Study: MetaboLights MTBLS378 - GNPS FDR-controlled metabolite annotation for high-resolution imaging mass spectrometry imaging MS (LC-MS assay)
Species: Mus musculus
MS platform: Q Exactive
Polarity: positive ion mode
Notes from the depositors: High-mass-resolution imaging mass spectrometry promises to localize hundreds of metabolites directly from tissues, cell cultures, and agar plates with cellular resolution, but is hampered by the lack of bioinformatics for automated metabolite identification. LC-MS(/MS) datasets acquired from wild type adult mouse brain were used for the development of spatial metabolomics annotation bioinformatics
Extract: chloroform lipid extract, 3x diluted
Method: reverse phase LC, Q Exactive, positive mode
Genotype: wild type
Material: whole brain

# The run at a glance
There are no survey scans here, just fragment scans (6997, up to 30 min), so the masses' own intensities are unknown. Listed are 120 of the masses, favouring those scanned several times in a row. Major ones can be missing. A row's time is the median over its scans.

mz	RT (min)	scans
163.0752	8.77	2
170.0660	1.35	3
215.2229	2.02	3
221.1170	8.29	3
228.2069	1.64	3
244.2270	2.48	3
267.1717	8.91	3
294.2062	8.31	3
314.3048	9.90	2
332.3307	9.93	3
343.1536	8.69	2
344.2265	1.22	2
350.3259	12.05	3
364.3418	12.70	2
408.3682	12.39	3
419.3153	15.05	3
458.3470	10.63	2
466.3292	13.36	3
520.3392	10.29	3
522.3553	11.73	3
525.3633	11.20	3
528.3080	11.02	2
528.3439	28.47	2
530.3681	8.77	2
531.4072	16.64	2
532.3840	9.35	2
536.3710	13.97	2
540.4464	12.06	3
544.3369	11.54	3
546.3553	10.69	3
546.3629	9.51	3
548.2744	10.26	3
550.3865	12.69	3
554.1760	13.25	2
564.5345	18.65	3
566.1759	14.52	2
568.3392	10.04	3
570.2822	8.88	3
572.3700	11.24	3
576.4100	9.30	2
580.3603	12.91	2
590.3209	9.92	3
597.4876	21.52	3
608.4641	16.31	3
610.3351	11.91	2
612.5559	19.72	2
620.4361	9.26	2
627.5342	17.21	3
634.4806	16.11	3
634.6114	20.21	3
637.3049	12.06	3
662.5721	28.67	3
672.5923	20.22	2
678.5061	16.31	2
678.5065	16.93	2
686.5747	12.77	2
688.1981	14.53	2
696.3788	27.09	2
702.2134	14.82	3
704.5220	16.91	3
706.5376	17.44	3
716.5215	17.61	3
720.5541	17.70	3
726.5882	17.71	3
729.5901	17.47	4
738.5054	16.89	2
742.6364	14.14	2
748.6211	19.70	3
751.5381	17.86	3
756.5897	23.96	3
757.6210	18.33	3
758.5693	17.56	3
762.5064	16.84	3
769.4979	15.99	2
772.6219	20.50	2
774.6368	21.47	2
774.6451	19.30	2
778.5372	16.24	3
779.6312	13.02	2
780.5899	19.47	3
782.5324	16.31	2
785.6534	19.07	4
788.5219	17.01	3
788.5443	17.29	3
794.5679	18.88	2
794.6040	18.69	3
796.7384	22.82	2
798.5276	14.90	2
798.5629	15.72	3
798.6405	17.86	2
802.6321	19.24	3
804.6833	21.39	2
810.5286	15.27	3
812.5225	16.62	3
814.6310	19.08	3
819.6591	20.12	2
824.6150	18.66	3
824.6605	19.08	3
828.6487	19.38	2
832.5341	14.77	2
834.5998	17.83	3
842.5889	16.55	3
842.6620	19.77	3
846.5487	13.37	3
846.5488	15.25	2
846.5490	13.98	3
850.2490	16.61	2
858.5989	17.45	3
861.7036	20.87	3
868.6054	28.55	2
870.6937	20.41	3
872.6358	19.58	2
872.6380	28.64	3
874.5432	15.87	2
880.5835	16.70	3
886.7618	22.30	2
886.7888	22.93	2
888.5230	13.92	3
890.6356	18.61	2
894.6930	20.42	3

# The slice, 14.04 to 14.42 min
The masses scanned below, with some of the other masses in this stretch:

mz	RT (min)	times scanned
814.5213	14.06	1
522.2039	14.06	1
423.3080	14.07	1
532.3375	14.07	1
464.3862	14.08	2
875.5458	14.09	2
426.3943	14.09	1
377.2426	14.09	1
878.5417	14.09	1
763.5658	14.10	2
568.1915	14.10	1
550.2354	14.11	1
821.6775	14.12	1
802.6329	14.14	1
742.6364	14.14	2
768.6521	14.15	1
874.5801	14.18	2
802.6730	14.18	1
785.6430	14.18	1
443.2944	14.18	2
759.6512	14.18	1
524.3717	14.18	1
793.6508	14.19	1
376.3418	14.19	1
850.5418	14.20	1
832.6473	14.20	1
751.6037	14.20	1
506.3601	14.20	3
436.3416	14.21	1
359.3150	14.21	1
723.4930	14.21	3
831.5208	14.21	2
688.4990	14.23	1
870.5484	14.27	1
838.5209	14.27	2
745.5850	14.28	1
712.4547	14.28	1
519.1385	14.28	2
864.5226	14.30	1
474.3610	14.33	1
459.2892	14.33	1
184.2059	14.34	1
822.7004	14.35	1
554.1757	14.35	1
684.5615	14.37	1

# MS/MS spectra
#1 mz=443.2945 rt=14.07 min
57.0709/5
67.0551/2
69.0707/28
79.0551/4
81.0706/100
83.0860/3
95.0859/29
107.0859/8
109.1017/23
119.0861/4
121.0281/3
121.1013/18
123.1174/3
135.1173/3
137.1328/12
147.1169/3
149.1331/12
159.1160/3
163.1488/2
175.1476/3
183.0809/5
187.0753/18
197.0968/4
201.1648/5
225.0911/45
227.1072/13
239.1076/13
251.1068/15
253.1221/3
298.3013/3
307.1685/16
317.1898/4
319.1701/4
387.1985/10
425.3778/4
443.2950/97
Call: Composition C31H39O2+; not identified further. Likely class: Prenol lipids.
Fragment ions: 443.2950 = C31H39O2+ precursor | 251.1068 = C17H15O2+ | 239.1076 = C16H15O2+ | 227.1072 = C15H15O2+ | 225.0911 = C15H13O2+ | 201.1648 = C15H21+ | 187.0753 = C12H11O2+ | 183.0809 = C13H11O+ | 149.1331 = C11H17+ | 137.1328 = C10H17+ | 121.1013 = C9H13+ | 109.1017 = C8H13+ | 107.0859 = C8H11+ | 95.0859 = C7H11+ | 81.0706 = C6H9+ | 69.0707 = C5H9+ | 57.0709 = C4H9+

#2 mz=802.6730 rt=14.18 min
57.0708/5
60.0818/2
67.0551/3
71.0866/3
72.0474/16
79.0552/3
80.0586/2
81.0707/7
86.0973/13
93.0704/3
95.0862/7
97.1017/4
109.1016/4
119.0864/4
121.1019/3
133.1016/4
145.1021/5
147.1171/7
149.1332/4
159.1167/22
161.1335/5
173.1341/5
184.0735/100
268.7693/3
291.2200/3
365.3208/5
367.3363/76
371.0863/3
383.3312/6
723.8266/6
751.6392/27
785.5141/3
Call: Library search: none. No confident formula. Small ions: 161.1335 C12H17+, 147.1171 C11H15+, 145.1021 C11H13+, 95.0862 C7H11+, 86.0973 C5H12N+, 81.0707 C6H9+.

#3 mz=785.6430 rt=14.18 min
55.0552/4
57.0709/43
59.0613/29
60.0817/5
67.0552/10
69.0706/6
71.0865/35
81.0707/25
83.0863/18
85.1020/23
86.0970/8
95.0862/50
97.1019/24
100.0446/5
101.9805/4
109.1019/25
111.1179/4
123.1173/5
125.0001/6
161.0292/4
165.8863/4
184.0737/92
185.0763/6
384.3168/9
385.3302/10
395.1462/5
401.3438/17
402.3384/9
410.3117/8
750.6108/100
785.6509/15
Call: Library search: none. No confident formula. Mass differences fit H2O + NH3 to 750.6108. Small ions: 109.1019 C8H13+, 97.1019 C7H13+, 95.0862 C7H11+, 86.0970 C5H12N+, 85.1020 C6H13+, 83.0863 C6H11+, 81.0707 C6H9+, 69.0706 C5H9+, 59.0613 C2H7N2+.

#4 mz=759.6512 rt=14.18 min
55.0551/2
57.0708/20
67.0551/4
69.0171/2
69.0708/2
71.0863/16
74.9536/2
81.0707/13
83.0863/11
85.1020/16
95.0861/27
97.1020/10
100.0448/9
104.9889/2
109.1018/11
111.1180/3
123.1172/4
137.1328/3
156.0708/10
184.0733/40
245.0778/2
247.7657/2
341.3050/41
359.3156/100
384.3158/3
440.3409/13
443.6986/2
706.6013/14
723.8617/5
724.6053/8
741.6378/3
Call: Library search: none. No confident formula. Small ions: 109.1018 C8H13+, 97.1020 C7H13+, 95.0861 C7H11+, 85.1020 C6H13+, 83.0863 C6H11+, 81.0707 C6H9+, 71.0863 C5H11+.

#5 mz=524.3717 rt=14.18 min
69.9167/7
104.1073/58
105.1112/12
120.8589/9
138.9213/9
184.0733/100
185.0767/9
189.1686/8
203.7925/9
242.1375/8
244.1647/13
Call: LPC 18:0, C26H54NO7P, [M+H]+; lysophosphatidylcholine by its class-specific fragments.
Fragment ions: 104.1073 = C5H14NO+

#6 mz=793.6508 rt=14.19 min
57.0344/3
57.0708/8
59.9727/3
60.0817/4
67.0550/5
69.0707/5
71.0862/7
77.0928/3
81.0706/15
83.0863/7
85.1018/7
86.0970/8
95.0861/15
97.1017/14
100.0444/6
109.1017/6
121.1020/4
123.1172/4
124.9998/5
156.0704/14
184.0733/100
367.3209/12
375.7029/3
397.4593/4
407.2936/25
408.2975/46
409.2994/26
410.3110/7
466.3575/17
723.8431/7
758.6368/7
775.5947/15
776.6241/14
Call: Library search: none. No confident formula. Small ions: 109.1017 C8H13+, 97.1017 C7H13+, 95.0861 C7H11+, 86.0970 C5H12N+, 85.1018 C6H13+, 83.0863 C6H11+, 81.0706 C6H9+, 71.0862 C5H11+, 69.0707 C5H9+, 57.0708 C4H9+.

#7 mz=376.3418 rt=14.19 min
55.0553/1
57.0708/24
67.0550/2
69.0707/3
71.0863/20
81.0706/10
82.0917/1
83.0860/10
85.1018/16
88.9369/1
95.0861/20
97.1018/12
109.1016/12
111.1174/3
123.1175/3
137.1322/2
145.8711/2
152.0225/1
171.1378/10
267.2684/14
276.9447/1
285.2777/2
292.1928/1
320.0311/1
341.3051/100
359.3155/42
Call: Probably MG 18:0, C21H42O4, as [M+NH4]+.
Fragment ions: 341.3051 = C21H41O3+ (H2O + NH3 lost) | 267.2684 = C18H35O+ | 171.1378 = C10H19O2+ | 109.1016 = C8H13+ | 97.1018 = C7H13+ | 95.0861 = C7H11+ | 85.1018 = C6H13+ | 83.0860 = C6H11+ | 81.0706 = C6H9+ | 71.0863 = C5H11+ | 57.0708 = C4H9+

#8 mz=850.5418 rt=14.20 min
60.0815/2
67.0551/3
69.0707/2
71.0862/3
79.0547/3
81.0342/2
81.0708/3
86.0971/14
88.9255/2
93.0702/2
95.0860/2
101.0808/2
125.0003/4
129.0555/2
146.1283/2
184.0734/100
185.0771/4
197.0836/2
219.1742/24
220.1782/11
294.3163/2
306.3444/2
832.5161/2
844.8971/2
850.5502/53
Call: phosphatidylcholine; PC 42:12; C50H76NO8P; [M+H]+.
Fragment ions: 850.5502 = C50H77NO8P+ precursor | 125.0003 = C2H6O4P+ | 86.0971 = C5H12N+

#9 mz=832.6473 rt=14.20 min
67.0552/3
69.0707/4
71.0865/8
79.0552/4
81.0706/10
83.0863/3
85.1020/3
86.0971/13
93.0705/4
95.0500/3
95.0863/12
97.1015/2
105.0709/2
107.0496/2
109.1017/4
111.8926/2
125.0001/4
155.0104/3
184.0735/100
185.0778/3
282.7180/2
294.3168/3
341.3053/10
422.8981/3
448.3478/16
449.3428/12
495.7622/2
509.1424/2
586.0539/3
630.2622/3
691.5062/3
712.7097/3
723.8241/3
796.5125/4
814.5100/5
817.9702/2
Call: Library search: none. No confident formula. Small ions: 95.0863 C7H11+, 86.0971 C5H12N+, 81.0706 C6H9+, 71.0865 C5H11+.

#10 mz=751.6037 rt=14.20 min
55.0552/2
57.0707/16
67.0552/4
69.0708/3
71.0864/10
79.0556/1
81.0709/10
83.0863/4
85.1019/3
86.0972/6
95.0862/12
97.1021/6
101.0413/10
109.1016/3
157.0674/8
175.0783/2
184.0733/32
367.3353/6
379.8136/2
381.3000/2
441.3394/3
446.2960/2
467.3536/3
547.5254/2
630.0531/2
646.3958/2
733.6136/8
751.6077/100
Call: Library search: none. No confident formula. Small ions: 109.1016 C8H13+, 97.1021 C7H13+, 95.0862 C7H11+, 86.0972 C5H12N+, 85.1019 C6H13+, 83.0863 C6H11+, 81.0709 C6H9+, 71.0864 C5H11+, 69.0708 C5H9+, 67.0552 C5H7+, 57.0707 C4H9+.

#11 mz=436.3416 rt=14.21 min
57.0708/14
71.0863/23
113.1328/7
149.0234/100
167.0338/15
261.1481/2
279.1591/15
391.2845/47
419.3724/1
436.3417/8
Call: Ion formula probably C26H46NO4+.
Fragment ions: 436.3417 = C26H46NO4+ precursor | 391.2845 = C24H39O4+ (C2H7N lost) | 279.1591 = C16H23O4+ | 167.0338 = C8H7O4+ | 149.0234 = C8H5O3+ | 113.1328 = C8H17+ | 71.0863 = C5H11+ | 57.0708 = C4H9+
Possible structures for C26H42O4 [M+NH4]+ (probability): Diisononyl phthalate, CC(C)CCCCCCOC(=O)c1ccccc1C(=O)OCCCCCCC(C)C: 36% | other: 64%

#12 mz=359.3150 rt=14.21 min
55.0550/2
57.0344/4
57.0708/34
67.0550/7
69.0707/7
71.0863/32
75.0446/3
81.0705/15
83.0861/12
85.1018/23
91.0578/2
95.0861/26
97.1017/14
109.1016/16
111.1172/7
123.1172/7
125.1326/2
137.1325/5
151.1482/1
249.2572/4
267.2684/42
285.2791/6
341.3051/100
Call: Comes out with scan 7, and together they fit one molecule, C21H42O4, as [M+NH4]+ there and [M+H]+ here. Lipid MG 18:0 (C21H42O4, [M+H]+), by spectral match. Compound class: monoacylglycerol.
Fragment ions: 341.3051 = C21H41O3+ (H2O lost) | 285.2791 = C18H37O2+ (C3H6O2 lost) | 267.2684 = C18H35O+ (C3H8O3 lost) | 151.1482 = C11H19+ | 137.1325 = C10H17+ | 125.1326 = C9H17+ | 123.1172 = C9H15+ | 111.1172 = C8H15+ | 109.1016 = C8H13+ | 97.1017 = C7H13+ | 95.0861 = C7H11+ | 85.1018 = C6H13+ | 83.0861 = C6H11+ | 81.0705 = C6H9+ | 75.0446 = C3H7O2+ | 71.0863 = C5H11+ | 69.0707 = C5H9+ | 67.0550 = C5H7+ | 57.0708 = C4H9+ | 57.0344 = C3H5O+ | 55.0550 = C4H7+

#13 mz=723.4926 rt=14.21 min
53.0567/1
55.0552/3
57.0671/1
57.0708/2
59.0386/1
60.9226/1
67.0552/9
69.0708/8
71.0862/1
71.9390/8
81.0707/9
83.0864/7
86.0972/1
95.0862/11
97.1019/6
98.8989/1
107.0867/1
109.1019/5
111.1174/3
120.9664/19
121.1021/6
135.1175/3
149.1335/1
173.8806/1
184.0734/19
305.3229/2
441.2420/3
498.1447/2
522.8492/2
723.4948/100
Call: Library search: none. No confident formula. Small ions: 149.1335 C11H17+, 135.1175 C10H15+, 121.1021 C9H13+, 111.1174 C8H15+, 109.1019 C8H13+, 97.1019 C7H13+, 95.0862 C7H11+, 86.0972 C5H12N+, 83.0864 C6H11+, 81.0707 C6H9+, 71.0862 C5H11+, 69.0708 C5H9+.

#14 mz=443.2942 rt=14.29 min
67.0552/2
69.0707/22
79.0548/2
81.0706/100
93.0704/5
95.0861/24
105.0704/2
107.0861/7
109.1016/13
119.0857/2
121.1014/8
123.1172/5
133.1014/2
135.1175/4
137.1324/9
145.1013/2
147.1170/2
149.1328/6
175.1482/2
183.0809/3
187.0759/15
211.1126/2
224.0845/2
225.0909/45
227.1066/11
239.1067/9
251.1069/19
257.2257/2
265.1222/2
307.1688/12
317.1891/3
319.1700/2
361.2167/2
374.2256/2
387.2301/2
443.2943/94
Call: Composition C31H39O2+; not identified further. Likely class: Prenol lipids.
Fragment ions: 443.2943 = C31H39O2+ precursor | 251.1069 = C17H15O2+ | 239.1067 = C16H15O2+ | 227.1066 = C15H15O2+ | 187.0759 = C12H11O2+ | 149.1328 = C11H17+ | 137.1324 = C10H17+ | 135.1175 = C10H15+ | 123.1172 = C9H15+ | 121.1014 = C9H13+ | 109.1016 = C8H13+ | 107.0861 = C8H11+ | 95.0861 = C7H11+ | 93.0704 = C7H9+ | 81.0706 = C6H9+ | 69.0707 = C5H9+

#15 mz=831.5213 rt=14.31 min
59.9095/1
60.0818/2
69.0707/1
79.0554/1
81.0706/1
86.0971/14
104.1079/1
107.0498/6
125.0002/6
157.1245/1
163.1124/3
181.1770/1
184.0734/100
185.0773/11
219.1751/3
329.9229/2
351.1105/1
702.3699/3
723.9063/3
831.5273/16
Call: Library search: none. No confident formula. Small ions: 107.0498 C7H7O+, 86.0971 C5H12N+.

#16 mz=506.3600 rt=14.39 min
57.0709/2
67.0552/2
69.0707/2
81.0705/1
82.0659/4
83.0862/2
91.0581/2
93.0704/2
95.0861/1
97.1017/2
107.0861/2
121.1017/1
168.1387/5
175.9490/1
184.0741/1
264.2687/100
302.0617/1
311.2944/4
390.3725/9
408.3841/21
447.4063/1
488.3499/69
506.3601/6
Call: Probably CerP 26:1;O2, C26H52NO6P, as [M+H]+.
Fragment ions: 506.3601 = C26H53NO6P+ precursor | 488.3499 = C26H51NO5P+ (H2O lost) | 408.3841 = C26H50NO2+ (H3PO4 lost) | 264.2687 = C18H34N+ | 168.1387 = C10H18NO+

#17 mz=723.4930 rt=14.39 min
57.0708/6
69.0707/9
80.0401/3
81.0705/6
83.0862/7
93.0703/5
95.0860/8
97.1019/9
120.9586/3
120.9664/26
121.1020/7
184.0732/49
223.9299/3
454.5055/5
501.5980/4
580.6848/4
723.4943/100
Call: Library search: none. No confident formula. Small ions: 121.1020 C9H13+, 97.1019 C7H13+, 95.0860 C7H11+, 93.0703 C7H9+, 83.0862 C6H11+, 81.0705 C6H9+, 69.0707 C5H9+.

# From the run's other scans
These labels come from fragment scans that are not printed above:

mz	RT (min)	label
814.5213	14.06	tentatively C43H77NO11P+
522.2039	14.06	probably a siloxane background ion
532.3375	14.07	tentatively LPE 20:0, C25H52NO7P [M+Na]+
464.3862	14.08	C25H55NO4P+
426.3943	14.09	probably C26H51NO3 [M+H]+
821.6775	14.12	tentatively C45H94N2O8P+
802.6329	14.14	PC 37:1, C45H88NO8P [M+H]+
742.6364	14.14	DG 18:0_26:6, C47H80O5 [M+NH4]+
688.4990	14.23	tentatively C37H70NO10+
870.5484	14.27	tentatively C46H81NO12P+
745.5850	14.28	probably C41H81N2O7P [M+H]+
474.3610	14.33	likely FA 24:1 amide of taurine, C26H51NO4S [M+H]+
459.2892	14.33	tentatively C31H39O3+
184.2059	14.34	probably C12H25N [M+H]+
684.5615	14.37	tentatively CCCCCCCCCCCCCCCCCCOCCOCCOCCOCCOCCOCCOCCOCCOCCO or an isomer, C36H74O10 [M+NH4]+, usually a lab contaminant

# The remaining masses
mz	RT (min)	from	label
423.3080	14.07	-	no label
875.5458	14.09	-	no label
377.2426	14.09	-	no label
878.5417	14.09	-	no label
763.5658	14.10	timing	probably [M+K]+ of the molecule that gives 742.6364 (DG 18:0_26:6)
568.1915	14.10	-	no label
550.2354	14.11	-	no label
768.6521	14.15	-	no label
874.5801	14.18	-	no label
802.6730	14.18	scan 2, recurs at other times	no label (perhaps background, or a peak's tail)
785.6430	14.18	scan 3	no label
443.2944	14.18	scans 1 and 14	C31H39O2+
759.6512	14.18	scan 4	no label
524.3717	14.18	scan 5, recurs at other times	LPC 18:0, C26H54NO7P [M+H]+ (perhaps background, or a peak's tail)
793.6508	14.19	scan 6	no label
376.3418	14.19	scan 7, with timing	probably [M+NH4]+ of the molecule that gives 359.3150 (putatively MG 18:0)
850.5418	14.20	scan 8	PC 42:12, C50H76NO8P [M+H]+
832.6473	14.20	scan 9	no label
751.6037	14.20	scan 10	no label
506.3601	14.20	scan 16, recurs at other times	likely CerP 26:1;O2, C26H52NO6P [M+H]+, often an added standard (perhaps background, or a peak's tail)
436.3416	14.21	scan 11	tentatively C26H46NO4+
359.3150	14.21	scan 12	putatively MG 18:0, C21H42O4 [M+H]+
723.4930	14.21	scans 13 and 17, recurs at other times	no label (perhaps background, or a peak's tail)
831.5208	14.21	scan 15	no label
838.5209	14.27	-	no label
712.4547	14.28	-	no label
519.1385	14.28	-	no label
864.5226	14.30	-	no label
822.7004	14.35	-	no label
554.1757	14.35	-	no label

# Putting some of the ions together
- At 14.14 min, 2 masses probably come from one molecule, DG 18:0_26:6 (C47H80O5): 742.6364 [M+NH4]+ and 763.5658 [M+K]+.
- At 14.21 min, 2 masses probably come from one molecule, putatively MG 18:0 (C21H42O4): 359.3150 [M+H]+ and 376.3418 [M+NH4]+.